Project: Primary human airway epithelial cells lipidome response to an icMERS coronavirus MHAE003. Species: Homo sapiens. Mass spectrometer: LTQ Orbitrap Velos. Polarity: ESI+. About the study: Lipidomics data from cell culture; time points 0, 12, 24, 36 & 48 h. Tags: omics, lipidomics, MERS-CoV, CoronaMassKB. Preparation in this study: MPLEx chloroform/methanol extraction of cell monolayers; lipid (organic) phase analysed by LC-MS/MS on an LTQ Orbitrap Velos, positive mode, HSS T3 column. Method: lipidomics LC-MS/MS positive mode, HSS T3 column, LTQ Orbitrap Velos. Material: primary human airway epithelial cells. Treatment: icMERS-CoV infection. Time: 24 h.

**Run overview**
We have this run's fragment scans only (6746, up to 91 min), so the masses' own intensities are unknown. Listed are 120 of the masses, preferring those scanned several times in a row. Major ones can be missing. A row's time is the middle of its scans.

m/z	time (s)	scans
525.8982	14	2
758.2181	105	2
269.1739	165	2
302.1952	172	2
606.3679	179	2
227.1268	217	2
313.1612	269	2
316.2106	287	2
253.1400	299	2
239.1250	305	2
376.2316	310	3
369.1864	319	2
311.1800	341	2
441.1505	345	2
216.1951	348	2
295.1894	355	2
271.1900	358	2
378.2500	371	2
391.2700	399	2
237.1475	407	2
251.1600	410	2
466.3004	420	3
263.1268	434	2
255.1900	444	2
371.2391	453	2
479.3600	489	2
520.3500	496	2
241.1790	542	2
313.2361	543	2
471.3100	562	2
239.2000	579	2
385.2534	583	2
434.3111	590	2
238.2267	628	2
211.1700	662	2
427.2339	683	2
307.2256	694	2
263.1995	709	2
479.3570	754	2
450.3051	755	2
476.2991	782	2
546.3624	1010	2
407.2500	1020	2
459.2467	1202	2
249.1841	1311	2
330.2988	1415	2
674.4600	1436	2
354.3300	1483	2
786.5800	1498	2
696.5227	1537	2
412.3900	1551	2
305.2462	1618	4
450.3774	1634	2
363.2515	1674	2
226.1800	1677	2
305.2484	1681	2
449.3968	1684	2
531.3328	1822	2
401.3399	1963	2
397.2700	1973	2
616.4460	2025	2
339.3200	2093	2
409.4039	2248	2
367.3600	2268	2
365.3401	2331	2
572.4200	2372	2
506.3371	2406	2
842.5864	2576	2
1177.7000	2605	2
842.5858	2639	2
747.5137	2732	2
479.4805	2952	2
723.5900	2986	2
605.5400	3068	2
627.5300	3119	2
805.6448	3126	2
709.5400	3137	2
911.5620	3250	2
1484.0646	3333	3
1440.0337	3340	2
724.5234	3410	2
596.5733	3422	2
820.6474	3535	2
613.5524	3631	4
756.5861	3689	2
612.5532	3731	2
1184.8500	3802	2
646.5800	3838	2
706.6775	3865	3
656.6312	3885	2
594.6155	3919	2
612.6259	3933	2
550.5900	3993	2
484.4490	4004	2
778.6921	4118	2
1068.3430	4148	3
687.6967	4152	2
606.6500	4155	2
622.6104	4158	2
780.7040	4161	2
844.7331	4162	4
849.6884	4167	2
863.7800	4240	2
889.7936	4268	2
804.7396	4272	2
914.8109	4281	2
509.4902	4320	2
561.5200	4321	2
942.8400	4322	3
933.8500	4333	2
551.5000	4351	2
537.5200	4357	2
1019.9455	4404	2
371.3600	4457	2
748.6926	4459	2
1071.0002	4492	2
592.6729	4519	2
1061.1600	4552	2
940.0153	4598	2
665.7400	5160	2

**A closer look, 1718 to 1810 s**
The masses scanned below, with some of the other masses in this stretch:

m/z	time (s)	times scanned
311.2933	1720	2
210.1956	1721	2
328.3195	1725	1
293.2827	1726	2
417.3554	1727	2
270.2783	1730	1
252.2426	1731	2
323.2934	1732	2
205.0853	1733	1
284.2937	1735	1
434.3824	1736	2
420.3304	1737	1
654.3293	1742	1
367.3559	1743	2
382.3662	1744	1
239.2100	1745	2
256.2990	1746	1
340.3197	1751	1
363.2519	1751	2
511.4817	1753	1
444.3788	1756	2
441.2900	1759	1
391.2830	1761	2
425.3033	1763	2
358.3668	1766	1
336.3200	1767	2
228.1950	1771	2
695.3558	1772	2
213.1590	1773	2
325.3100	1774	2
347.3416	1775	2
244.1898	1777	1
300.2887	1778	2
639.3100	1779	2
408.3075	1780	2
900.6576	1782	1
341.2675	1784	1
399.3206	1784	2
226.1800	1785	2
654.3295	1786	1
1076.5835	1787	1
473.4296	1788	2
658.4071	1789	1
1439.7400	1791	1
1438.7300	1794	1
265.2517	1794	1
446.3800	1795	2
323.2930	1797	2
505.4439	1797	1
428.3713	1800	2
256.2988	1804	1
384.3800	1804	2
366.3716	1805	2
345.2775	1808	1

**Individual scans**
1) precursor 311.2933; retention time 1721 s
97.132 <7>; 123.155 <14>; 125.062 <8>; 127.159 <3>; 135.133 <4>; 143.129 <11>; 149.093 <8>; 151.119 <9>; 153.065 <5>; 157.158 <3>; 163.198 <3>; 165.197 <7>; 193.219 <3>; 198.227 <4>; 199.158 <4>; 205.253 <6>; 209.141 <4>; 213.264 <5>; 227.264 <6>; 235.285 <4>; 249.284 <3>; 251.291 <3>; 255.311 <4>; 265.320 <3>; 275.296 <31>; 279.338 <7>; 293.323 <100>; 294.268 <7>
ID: Best ion formula, uncertain: C20H39O2+. Some main peaks are unassigned, so the spectrum may be mixed.

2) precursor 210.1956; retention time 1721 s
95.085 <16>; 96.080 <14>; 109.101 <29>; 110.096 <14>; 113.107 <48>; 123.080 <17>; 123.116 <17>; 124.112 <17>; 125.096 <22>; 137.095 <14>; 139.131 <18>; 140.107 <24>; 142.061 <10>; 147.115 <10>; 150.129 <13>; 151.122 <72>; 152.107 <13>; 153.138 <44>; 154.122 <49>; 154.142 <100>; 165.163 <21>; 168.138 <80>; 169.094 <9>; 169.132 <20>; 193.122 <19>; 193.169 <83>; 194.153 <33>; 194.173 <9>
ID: The ion is C12H24N3+. This scan alone may not settle the call.

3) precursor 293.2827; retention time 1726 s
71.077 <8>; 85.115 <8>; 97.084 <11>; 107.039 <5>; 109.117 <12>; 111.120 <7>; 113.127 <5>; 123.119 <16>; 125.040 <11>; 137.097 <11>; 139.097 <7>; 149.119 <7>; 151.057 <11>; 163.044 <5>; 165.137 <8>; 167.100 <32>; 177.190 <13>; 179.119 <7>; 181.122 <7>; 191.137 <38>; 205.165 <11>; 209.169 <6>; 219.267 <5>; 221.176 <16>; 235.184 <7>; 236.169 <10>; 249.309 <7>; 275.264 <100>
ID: The ion is C20H37O+. This scan alone may not settle the call. Some main peaks are unassigned, so the spectrum may be mixed.

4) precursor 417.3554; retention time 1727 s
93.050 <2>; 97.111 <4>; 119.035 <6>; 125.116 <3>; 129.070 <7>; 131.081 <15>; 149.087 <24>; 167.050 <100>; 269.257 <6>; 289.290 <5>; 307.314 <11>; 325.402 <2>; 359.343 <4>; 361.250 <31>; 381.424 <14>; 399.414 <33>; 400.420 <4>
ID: Fragments with one fitting formula: 131.081 C5H11N2O2+, 129.070 C10H9+.

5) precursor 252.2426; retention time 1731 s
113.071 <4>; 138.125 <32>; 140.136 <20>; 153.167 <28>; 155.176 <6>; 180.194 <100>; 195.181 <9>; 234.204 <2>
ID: The ion is C15H30N3+. This scan alone may not settle the call. Some main peaks are unassigned, so the spectrum may be mixed.

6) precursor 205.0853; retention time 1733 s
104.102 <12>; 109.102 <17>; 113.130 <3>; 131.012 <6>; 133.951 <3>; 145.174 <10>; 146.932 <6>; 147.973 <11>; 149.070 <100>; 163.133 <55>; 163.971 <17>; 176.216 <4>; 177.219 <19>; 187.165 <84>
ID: Best ion formula, uncertain: C12H13O3+. This scan alone may not settle the call. Some main peaks are unassigned, so the spectrum may be mixed.

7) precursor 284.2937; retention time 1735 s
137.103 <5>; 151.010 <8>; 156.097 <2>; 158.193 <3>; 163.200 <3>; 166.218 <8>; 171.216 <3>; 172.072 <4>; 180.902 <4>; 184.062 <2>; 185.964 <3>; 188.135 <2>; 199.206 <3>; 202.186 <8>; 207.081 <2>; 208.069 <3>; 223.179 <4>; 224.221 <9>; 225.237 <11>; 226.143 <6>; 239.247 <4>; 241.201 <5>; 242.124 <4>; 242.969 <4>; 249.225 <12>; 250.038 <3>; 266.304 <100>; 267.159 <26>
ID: Best ion formula, uncertain: C18H38NO+.

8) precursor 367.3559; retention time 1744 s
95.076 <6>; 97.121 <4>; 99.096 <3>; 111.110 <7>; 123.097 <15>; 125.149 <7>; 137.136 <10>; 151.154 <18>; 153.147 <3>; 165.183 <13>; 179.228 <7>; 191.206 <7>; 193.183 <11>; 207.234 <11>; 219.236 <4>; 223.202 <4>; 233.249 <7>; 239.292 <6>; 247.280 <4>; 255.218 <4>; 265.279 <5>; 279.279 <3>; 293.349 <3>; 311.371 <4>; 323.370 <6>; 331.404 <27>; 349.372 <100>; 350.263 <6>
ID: Best ion formula, uncertain: C24H47O2+. Some main peaks are unassigned, so the spectrum may be mixed.

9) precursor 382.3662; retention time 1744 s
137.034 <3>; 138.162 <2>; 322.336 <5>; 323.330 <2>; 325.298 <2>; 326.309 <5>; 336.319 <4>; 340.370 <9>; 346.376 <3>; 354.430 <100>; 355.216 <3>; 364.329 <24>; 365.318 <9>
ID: Best ion formula, uncertain: C24H48NO2+. Some main peaks are unassigned, so the spectrum may be mixed.

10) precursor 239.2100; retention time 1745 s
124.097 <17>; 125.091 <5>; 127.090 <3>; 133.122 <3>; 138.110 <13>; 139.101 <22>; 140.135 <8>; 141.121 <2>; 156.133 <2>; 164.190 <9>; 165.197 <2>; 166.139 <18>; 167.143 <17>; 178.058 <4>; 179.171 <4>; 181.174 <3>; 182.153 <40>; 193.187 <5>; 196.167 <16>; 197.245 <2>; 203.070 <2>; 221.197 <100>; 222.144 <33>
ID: The ion is C14H27N2O+. This scan alone may not settle the call.

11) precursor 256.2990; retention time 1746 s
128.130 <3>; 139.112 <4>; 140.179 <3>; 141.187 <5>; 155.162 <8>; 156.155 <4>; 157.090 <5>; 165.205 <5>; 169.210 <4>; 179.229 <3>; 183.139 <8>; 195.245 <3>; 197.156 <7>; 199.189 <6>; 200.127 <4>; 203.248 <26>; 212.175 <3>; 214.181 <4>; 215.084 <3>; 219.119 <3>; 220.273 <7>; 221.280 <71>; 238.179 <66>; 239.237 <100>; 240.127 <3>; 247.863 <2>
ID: Best ion formula, uncertain: C17H38N+. Some main peaks are unassigned, so the spectrum may be mixed.

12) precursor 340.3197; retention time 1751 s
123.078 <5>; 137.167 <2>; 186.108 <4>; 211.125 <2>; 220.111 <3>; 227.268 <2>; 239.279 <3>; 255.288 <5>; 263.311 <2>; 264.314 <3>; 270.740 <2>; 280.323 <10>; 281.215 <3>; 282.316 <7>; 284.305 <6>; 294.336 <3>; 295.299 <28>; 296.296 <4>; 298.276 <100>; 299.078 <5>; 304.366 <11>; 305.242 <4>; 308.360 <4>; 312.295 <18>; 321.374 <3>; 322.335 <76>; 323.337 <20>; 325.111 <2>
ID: Best ion formula, uncertain: C21H42NO2+.

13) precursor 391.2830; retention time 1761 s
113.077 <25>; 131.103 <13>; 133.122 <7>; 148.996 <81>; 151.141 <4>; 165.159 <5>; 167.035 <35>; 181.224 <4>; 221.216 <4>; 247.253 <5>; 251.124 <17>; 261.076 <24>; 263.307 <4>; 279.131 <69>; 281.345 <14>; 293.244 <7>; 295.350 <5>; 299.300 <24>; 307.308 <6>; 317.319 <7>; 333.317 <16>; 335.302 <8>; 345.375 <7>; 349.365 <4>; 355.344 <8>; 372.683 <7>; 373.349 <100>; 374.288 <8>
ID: Best ion formula, uncertain: C24H39O4+. Some main peaks are unassigned, so the spectrum may be mixed.

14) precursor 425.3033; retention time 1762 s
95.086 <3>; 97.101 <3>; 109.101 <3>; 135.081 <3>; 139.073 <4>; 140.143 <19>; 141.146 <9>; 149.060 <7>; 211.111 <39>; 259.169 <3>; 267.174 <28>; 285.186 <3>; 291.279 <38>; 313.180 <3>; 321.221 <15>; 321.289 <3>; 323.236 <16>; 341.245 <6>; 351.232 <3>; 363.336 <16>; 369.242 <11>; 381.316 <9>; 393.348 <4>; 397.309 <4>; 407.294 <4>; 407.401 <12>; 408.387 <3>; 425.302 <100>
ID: Mass differences fit CO2 to 381.316, C4H8 to 369.242. Fragments with one fitting formula: 140.143 C9H18N+, 135.081 C9H11O+, 109.101 C8H13+, 97.101 C7H13+, 95.086 C7H11+.

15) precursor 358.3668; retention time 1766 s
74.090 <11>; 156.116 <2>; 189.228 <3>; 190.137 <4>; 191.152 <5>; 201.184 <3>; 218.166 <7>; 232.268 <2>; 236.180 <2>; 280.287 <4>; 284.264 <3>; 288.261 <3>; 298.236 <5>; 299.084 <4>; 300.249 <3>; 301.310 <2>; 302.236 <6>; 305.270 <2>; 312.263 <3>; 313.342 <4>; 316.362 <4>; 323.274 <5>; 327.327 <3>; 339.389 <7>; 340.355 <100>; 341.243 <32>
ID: The ion is C22H48NO2+. Confidence 0.98.
Peaks:
  340.355: C22H46NO+ loss of H2O

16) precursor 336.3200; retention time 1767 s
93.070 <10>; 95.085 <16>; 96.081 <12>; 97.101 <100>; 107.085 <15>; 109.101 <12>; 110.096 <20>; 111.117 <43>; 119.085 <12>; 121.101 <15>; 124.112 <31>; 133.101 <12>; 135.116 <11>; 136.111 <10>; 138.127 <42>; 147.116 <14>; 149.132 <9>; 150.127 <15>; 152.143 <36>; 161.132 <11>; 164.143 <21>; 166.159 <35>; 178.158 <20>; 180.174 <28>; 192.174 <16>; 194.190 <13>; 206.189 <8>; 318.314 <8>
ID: Fragments with one fitting formula: 136.111 C9H14N+, 135.116 C10H15+, 133.101 C10H13+, 124.112 C8H14N+, 121.101 C9H13+, 119.085 C9H11+, 111.117 C8H15+, 110.096 C7H12N+, 109.101 C8H13+, 107.085 C8H11+, 97.101 C7H13+, 96.081 C6H10N+, 95.085 C7H11+, 93.070 C7H9+.

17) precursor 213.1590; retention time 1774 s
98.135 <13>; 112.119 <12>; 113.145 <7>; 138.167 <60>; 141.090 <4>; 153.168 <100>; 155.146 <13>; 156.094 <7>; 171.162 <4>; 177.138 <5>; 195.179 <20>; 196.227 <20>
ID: The ion is C11H21N2O2+. This scan alone may not settle the call. Some main peaks are unassigned, so the spectrum may be mixed.

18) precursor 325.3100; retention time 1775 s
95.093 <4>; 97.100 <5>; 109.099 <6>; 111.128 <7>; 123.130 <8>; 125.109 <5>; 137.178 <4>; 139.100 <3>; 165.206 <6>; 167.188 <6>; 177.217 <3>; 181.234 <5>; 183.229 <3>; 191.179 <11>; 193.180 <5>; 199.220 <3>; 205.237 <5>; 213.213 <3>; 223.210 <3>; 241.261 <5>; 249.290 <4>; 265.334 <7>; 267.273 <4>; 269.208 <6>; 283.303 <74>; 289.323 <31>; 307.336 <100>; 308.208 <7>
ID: Best ion formula, uncertain: C21H41O2+. This scan alone may not settle the call. Some main peaks are unassigned, so the spectrum may be mixed.

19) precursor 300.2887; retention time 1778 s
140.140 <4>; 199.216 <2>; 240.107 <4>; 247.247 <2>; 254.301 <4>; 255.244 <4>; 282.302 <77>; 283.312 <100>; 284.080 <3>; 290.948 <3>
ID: The ion is C18H38NO2+. Some main peaks are unassigned, so the spectrum may be mixed.

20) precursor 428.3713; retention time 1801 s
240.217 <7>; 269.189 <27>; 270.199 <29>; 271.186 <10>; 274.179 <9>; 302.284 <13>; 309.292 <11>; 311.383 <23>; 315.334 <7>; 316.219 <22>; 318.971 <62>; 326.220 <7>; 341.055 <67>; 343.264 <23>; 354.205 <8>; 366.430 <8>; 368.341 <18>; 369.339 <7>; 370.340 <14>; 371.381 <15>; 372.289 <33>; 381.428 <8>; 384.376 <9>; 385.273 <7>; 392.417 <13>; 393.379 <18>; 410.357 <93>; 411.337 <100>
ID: Best ion formula, uncertain: C25H50NO4+. Some main peaks are unassigned, so the spectrum may be mixed.

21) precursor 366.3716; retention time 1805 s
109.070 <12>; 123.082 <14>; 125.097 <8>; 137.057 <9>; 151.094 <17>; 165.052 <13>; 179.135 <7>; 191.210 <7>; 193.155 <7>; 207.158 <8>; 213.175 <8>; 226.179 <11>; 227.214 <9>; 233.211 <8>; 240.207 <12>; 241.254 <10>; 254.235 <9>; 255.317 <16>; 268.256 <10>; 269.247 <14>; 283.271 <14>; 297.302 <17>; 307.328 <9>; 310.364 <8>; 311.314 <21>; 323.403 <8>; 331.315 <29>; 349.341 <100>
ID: Best ion formula, uncertain: C24H48NO+. Some main peaks are unassigned, so the spectrum may be mixed.

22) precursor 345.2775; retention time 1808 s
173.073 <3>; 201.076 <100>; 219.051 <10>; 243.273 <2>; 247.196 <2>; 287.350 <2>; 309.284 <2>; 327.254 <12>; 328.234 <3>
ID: Best ion formula, uncertain: C23H37O2+. This scan alone may not settle the call. Some main peaks are unassigned, so the spectrum may be mixed.

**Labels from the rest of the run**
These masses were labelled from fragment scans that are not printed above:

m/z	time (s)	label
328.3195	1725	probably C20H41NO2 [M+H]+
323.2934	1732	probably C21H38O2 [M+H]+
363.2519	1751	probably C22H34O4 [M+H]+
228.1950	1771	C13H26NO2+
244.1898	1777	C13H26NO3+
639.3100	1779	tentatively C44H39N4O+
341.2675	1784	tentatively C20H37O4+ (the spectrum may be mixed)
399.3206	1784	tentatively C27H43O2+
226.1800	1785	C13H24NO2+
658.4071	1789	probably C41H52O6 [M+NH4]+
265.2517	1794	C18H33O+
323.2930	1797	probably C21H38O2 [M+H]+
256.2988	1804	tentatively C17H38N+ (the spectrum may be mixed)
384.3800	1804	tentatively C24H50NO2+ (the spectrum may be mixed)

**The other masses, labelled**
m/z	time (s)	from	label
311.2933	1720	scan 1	tentatively C20H39O2+ (the spectrum may be mixed)
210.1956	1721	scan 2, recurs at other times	probably C12H24N3+ (perhaps background, or a peak's tail)
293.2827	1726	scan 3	probably C20H37O+ (the spectrum may be mixed)
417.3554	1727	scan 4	unknown
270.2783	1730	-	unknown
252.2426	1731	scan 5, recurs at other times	probably C15H30N3+ (the spectrum may be mixed) (perhaps background, or a peak's tail)
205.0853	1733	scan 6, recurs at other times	tentatively C12H13O3+ (the spectrum may be mixed) (perhaps background, or a peak's tail)
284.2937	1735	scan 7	tentatively C18H38NO+
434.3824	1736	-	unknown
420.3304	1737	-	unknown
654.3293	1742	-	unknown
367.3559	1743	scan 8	tentatively C24H47O2+ (the spectrum may be mixed)
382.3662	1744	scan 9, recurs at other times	tentatively C24H48NO2+ (the spectrum may be mixed) (perhaps background, or a peak's tail)
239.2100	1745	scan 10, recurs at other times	probably C14H27N2O+ (perhaps background, or a peak's tail)
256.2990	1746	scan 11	tentatively C17H38N+ (the spectrum may be mixed)
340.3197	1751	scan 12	tentatively C21H42NO2+
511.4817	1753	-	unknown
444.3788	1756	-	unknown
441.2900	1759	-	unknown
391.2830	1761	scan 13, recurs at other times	tentatively C24H39O4+ (the spectrum may be mixed) (perhaps background, or a peak's tail)
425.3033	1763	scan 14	unknown
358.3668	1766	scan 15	C22H48NO2+
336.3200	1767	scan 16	unknown
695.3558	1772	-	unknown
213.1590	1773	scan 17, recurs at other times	probably C11H21N2O2+ (the spectrum may be mixed) (perhaps background, or a peak's tail)
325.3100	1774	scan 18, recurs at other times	tentatively C21H41O2+ (the spectrum may be mixed) (perhaps background, or a peak's tail)
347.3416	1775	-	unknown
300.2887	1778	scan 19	probably C18H38NO2+ (the spectrum may be mixed)
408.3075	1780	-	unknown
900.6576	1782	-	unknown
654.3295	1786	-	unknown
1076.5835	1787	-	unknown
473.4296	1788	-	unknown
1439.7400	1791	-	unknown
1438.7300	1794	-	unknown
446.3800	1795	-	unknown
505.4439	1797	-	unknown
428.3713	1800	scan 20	tentatively C25H50NO4+ (the spectrum may be mixed)
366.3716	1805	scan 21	tentatively C24H48NO+ (the spectrum may be mixed)
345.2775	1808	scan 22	tentatively C23H37O2+ (the spectrum may be mixed)